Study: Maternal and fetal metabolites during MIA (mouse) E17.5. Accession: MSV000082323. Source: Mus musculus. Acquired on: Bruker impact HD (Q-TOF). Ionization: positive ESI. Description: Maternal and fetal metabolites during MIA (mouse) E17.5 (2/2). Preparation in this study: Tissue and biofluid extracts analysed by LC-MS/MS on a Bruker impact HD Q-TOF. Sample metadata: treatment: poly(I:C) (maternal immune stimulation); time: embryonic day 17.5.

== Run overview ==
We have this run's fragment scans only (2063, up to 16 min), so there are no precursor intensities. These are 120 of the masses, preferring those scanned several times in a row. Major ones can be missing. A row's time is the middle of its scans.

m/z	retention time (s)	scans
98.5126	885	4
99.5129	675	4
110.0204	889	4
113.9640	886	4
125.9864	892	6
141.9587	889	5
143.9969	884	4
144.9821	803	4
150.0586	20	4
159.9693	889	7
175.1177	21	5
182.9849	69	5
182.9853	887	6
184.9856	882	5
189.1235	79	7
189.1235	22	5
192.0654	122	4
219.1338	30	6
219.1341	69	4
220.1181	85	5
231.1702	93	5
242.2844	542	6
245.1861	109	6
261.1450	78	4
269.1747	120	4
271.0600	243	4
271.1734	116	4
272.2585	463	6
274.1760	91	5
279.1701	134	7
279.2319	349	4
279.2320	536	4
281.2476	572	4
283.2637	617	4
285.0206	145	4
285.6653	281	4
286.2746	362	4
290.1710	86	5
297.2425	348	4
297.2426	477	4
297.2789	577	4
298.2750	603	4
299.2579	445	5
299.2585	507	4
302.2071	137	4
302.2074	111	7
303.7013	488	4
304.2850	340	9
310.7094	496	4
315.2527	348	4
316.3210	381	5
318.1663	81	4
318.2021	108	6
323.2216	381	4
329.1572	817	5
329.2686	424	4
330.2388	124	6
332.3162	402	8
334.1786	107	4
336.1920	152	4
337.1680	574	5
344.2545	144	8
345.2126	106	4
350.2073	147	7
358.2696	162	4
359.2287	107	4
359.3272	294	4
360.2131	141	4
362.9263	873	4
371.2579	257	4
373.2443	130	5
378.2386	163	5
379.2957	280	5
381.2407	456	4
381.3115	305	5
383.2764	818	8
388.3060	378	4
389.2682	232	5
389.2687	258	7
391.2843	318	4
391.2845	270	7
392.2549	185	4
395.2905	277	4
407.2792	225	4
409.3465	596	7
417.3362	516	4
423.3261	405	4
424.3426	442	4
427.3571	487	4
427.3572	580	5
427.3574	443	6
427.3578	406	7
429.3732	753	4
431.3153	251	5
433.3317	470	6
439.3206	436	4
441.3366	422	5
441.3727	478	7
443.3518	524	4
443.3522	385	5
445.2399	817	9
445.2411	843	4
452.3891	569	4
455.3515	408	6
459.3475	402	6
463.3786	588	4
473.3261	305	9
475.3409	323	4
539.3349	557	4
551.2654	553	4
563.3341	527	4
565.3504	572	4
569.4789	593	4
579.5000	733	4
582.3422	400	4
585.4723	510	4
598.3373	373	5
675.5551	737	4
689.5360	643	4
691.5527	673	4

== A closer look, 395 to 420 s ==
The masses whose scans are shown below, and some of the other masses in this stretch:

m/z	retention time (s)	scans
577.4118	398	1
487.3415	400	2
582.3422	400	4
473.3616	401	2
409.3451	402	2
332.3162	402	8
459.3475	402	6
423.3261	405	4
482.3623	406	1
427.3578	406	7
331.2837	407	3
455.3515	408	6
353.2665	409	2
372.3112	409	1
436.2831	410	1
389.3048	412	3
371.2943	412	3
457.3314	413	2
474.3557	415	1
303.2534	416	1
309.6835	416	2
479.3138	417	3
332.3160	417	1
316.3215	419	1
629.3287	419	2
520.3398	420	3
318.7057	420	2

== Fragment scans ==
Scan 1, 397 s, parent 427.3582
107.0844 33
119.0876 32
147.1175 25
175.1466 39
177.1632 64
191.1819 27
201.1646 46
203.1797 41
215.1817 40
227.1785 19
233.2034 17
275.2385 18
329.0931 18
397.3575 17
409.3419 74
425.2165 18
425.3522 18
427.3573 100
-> Ion formula C29H47O2+; adduct and structure open.

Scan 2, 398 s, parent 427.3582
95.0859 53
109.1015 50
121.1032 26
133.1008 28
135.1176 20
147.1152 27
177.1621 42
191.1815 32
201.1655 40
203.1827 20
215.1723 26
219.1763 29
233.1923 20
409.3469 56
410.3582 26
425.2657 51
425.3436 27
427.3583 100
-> Ion C29H47O2+, likely [M+H]+ of C29H46O2; structure open.

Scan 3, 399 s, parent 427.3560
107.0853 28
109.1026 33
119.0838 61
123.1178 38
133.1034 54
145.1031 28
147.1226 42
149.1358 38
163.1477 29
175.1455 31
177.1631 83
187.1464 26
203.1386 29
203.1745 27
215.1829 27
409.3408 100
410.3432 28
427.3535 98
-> Ion formula C29H47O2+; adduct and structure open. Much of the strong signal is not assigned to this ion.

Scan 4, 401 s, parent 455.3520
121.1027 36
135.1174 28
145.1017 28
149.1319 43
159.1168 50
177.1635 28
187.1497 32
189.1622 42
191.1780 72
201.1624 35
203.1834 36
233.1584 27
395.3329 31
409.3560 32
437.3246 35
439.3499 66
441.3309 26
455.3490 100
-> Ion formula C30H47O3+; adduct and structure open.

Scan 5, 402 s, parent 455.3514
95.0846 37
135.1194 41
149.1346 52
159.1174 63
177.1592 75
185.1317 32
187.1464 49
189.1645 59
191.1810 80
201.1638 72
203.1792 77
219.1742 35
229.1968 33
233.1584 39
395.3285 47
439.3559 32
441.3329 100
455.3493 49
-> Ion formula C30H47O3+; adduct and structure open. Confidence 0.99.
Peaks: 95.0846 = C7H11+; 159.1174 = C12H15+; 185.1317 = C14H17+; 189.1645 = C14H21+; 191.1810 = C14H23+; 201.1638 = C15H21+; 203.1792 = C15H23+; 219.1742 = C15H23O+; 229.1968 = C17H25+; 395.3285 = C28H43O+; 455.3493 = precursor
Structure candidates for C30H46O3 [M+H]+, most likely first: Betulonic acid, C=C(C)C1CCC2(C(=O)O)CCC3(C)C(CCC4C5(C)CCC(=O)C(C)(C)C5CCC43C)C12, p=7%; COC(=O)C12CCC(C)=CC1C1=CCC3C4(C)CCC(O)C(C)(C)C4CCC3(C)C1(C)CC2, p=3%; other, p=90%

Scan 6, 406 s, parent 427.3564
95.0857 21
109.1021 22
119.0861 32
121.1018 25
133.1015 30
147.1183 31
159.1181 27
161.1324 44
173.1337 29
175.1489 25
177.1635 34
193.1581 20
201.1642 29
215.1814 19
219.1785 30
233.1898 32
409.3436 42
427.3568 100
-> Ion C29H47O2+, likely [M+H]+ of C29H46O2; structure open. Confidence 0.71.
Peaks: 95.0857 = C7H11+; 109.1021 = C8H13+; 119.0861 = C9H11+; 121.1018 = C9H13+; 133.1015 = C10H13+; 147.1183 = C11H15+; 159.1181 = C12H15+; 161.1324 = C12H17+; 173.1337 = C13H17+; 175.1489 = C13H19+; 177.1635 = C13H21+; 193.1581 = C13H21O+; 201.1642 = C15H21+; 215.1814 = C16H23+; 233.1898 = C16H25O+; 409.3436 = C29H45O+; 427.3568 = precursor

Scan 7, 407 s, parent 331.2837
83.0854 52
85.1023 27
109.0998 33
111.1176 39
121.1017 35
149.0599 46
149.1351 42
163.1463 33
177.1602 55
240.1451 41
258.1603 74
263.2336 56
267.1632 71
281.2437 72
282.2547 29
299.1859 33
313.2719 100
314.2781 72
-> Tentative composition C19H39O4+. Much of the strong signal is not assigned to this ion.

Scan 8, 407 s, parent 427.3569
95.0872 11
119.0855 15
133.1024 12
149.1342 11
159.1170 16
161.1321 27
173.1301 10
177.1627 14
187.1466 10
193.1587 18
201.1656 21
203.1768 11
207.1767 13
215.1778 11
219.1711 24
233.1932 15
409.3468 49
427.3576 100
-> Ion C29H47O2+, likely [M+H]+ of C29H46O2; structure open. Confidence 0.71.
Peaks: 119.0855 = C9H11+; 133.1024 = C10H13+; 159.1170 = C12H15+; 161.1321 = C12H17+; 177.1627 = C13H21+; 193.1587 = C13H21O+; 201.1656 = C15H21+; 215.1778 = C16H23+; 409.3468 = C29H45O+; 427.3576 = precursor

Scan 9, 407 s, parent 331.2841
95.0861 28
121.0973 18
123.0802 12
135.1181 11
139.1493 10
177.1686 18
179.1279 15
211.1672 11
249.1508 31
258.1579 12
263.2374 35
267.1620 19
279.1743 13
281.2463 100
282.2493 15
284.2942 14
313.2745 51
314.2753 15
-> Ion formula C19H39O4+; adduct and structure open. Confidence 0.99.
Peaks: 95.0861 = C7H11+; 123.0802 = C8H11O+; 135.1181 = C10H15+; 139.1493 = C10H19+; 179.1279 = C8H19O4+; 263.2374 = C18H31O+; 281.2463 = C18H33O2+; 313.2745 = C19H37O3+

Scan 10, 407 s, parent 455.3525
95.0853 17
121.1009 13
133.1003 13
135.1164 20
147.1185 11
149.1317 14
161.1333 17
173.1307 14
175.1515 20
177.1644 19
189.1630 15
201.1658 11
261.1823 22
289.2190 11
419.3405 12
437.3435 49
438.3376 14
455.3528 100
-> Ion C30H47O3+, likely [M+H]+ of C30H46O3; structure open. Confidence 0.71. Class: Prenol lipids.
Peaks: 95.0853 = C7H11+; 121.1009 = C9H13+; 133.1003 = C10H13+; 135.1164 = C10H15+; 149.1317 = C11H17+; 161.1333 = C12H17+; 177.1644 = C13H21+; 189.1630 = C14H21+; 437.3435 = C30H45O2+; 455.3528 = precursor

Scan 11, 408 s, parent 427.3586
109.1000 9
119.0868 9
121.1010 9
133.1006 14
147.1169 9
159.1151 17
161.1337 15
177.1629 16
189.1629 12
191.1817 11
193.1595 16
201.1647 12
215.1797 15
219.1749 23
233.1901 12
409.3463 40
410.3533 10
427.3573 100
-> Ion C29H47O2+, likely [M+H]+ of C29H46O2; structure open. Confidence 0.81. Class: Prenol lipids.
Peaks: 109.1000 = C8H13+; 119.0868 = C9H11+; 121.1010 = C9H13+; 133.1006 = C10H13+; 147.1169 = C11H15+; 161.1337 = C12H17+; 177.1629 = C13H21+; 189.1629 = C14H21+; 193.1595 = C13H21O+; 201.1647 = C15H21+; 215.1797 = C16H23+; 219.1749 = C15H23O+; 233.1901 = C16H25O+; 409.3463 = C29H45O+; 427.3573 = precursor

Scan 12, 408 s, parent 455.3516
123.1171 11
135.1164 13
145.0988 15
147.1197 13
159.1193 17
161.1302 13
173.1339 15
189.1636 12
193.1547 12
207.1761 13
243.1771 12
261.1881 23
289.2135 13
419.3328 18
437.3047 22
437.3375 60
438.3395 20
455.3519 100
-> Ion formula C30H47O3+; adduct and structure open.

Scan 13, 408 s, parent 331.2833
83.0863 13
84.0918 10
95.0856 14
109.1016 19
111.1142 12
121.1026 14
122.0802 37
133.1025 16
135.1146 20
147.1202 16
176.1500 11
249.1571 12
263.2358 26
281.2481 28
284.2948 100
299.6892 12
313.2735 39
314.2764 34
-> Tentative composition C19H39O4+. Much of the strong signal is not assigned to this ion.

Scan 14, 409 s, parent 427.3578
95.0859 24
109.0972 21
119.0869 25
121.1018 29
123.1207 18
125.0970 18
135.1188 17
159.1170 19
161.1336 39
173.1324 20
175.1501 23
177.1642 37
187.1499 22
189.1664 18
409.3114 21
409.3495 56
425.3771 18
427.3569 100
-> Ion formula C29H47O2+; adduct and structure open.

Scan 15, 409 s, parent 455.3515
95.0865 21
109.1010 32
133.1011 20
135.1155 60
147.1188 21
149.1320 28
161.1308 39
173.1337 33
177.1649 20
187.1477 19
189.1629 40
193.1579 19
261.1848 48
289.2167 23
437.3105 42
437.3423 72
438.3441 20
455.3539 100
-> Precursor loses H2O to 437.3423. Low-mass fragments fit 173.1337 C13H17+, 133.1011 C10H13+, 109.1010 C8H13+, 95.0865 C7H11+.

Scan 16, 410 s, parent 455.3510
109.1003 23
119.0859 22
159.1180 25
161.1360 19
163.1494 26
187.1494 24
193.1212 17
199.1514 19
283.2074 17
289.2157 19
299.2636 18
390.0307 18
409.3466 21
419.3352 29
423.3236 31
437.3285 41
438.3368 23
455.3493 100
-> Tentative composition C30H47O3+.

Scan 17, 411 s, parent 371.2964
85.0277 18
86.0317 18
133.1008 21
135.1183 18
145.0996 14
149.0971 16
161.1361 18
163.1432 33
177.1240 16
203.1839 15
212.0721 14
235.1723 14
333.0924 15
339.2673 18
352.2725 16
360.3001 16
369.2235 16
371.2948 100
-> Tentative composition C25H39O2+. A better scan would help confirm this. Much of the strong signal is not assigned to this ion.

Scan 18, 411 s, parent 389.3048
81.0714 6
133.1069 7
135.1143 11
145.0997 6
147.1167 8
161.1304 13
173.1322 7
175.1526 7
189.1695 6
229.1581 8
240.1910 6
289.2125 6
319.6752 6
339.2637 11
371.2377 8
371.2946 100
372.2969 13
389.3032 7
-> Ion C25H41O3+, likely [M+H]+ of C25H40O3; structure open. Confidence 0.80. Class: Steroids and steroid derivatives.
Peaks: 147.1167 = C11H15+; 173.1322 = C13H17+; 229.1581 = C16H21O+; 371.2946 = C25H39O2+; 389.3032 = precursor

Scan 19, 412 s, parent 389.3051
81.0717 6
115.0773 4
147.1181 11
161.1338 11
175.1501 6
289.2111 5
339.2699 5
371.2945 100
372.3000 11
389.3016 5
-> Ion C25H41O3+, likely [M+H]+ of C25H40O3; structure open. A better scan would help confirm this. Confidence 0.74.
Peaks: 147.1181 = C11H15+; 161.1338 = C12H17+; 339.2699 = C24H35O+; 371.2945 = C25H39O2+; 389.3016 = precursor

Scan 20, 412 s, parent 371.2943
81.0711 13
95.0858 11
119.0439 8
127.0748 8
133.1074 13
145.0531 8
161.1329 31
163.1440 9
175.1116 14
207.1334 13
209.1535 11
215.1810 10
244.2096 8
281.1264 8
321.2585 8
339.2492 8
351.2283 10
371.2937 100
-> Ion formula C25H39O2+; adduct and structure open.

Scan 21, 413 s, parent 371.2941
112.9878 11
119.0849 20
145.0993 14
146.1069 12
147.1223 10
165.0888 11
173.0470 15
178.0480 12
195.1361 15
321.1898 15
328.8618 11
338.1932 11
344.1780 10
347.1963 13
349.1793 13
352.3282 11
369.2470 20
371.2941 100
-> Tentative composition C25H39O2+. Much of the strong signal is not assigned to this ion.

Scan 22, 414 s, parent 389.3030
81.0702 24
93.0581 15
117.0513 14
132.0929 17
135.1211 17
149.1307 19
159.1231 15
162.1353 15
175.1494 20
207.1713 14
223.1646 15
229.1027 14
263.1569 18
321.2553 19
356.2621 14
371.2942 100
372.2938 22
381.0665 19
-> Ion formula C25H41O3+; adduct and structure open. A better scan would help confirm this. Much of the strong signal is not assigned to this ion.

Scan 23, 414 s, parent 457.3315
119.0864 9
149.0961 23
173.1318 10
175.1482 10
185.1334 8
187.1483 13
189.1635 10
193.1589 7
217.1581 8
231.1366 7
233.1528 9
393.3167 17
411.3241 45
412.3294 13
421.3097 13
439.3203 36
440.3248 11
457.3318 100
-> Ion formula C29H45O4+; adduct and structure open. Confidence 1.00.
Peaks: 119.0864 = C9H11+; 149.0961 = C10H13O+; 173.1318 = C13H17+; 175.1482 = C13H19+; 185.1334 = C14H17+; 187.1483 = C14H19+; 189.1635 = C14H21+; 193.1589 = C13H21O+; 217.1581 = C15H21O+; 231.1366 = C15H19O2+; 233.1528 = C15H21O2+; 393.3167 = C28H41O+; 411.3241 = C28H43O2+; 421.3097 = C29H41O2+; 439.3203 = C29H43O3+; 457.3318 = precursor

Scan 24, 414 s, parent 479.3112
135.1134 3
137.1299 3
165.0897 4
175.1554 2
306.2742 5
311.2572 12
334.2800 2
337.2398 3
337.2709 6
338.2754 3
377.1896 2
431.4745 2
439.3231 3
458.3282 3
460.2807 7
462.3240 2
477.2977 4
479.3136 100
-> Tentative composition C29H44NaO4+. Another ion of the same compound would help confirm this.

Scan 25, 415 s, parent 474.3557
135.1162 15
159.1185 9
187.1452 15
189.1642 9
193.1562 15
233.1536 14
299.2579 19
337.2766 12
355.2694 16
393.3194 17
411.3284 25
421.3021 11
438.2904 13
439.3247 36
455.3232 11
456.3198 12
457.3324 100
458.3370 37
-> Tentative composition C29H48NO4+. Confidence 0.64.
Peaks: 135.1162 = C10H15+; 189.1642 = C14H21+; 233.1536 = C15H21O2+; 299.2579 = C18H35O3+; 411.3284 = C28H43O2+; 439.3247 = C29H43O3+; 457.3324 = C29H45O4+

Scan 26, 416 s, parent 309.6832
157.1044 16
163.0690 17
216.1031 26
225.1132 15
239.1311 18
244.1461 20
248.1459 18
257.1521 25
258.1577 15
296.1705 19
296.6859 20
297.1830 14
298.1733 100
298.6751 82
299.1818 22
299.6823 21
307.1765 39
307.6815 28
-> Not annotated.

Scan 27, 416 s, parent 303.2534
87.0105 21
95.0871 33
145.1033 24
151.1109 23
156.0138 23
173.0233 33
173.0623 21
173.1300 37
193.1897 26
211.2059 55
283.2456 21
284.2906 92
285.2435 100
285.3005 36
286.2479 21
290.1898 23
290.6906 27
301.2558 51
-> A weak lead: MG 14:0, C17H34O4, [M+H]+. Much of the strong signal is not assigned to this ion.

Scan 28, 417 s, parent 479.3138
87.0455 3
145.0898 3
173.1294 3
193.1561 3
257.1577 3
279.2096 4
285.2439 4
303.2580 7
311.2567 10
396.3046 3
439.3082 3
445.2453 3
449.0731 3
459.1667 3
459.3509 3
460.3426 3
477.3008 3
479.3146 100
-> Ion formula C29H44NaO4+; adduct and structure open. Another ion of the same compound would help confirm this.

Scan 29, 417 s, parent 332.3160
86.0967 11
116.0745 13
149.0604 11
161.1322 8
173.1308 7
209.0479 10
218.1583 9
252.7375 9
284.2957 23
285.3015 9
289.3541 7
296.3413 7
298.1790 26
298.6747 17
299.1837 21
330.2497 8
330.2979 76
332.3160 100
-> Tentative composition C19H42NO3+.

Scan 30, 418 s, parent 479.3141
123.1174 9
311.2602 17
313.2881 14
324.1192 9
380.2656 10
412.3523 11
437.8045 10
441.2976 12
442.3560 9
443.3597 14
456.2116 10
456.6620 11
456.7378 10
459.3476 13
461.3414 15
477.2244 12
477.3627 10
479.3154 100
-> Ion formula C29H44NaO4+; adduct and structure open. Another ion of the same compound would help confirm this.

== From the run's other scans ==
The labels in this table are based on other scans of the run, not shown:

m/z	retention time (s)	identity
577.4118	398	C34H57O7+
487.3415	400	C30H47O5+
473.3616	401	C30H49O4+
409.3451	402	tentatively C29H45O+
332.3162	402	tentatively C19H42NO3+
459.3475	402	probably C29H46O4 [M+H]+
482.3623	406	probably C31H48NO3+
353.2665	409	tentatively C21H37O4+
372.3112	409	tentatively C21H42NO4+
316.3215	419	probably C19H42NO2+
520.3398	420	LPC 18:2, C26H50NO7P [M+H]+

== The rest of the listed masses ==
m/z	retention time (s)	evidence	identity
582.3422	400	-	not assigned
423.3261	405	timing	probably [M+H-2H2O]+ of the molecule that gives 459.3475 (C29H46O4)
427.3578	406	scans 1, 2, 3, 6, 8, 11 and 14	probably C29H46O2 [M+H]+
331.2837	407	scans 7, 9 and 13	tentatively C19H39O4+ (the spectrum may be mixed)
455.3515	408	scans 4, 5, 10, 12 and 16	probably C30H46O3 [M+H]+
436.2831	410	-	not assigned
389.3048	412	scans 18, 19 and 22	probably C25H40O3 [M+H]+
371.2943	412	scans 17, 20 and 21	tentatively C25H39O2+ (the spectrum may be mixed)
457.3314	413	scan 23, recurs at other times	C29H45O4+ (perhaps background, or a peak's tail)
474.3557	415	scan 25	tentatively C29H48NO4+
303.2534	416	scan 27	tentatively MG 14:0, C17H34O4 [M+H]+ (the spectrum may be mixed)
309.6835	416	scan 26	not assigned
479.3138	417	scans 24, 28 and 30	tentatively C29H44NaO4+
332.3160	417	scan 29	tentatively C19H42NO3+
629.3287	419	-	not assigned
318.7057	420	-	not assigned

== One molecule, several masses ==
- At 402 s, 2 masses probably come from one molecule, C29H46O4: 459.3475 [M+H]+ and 423.3261 [M+H-2H2O]+.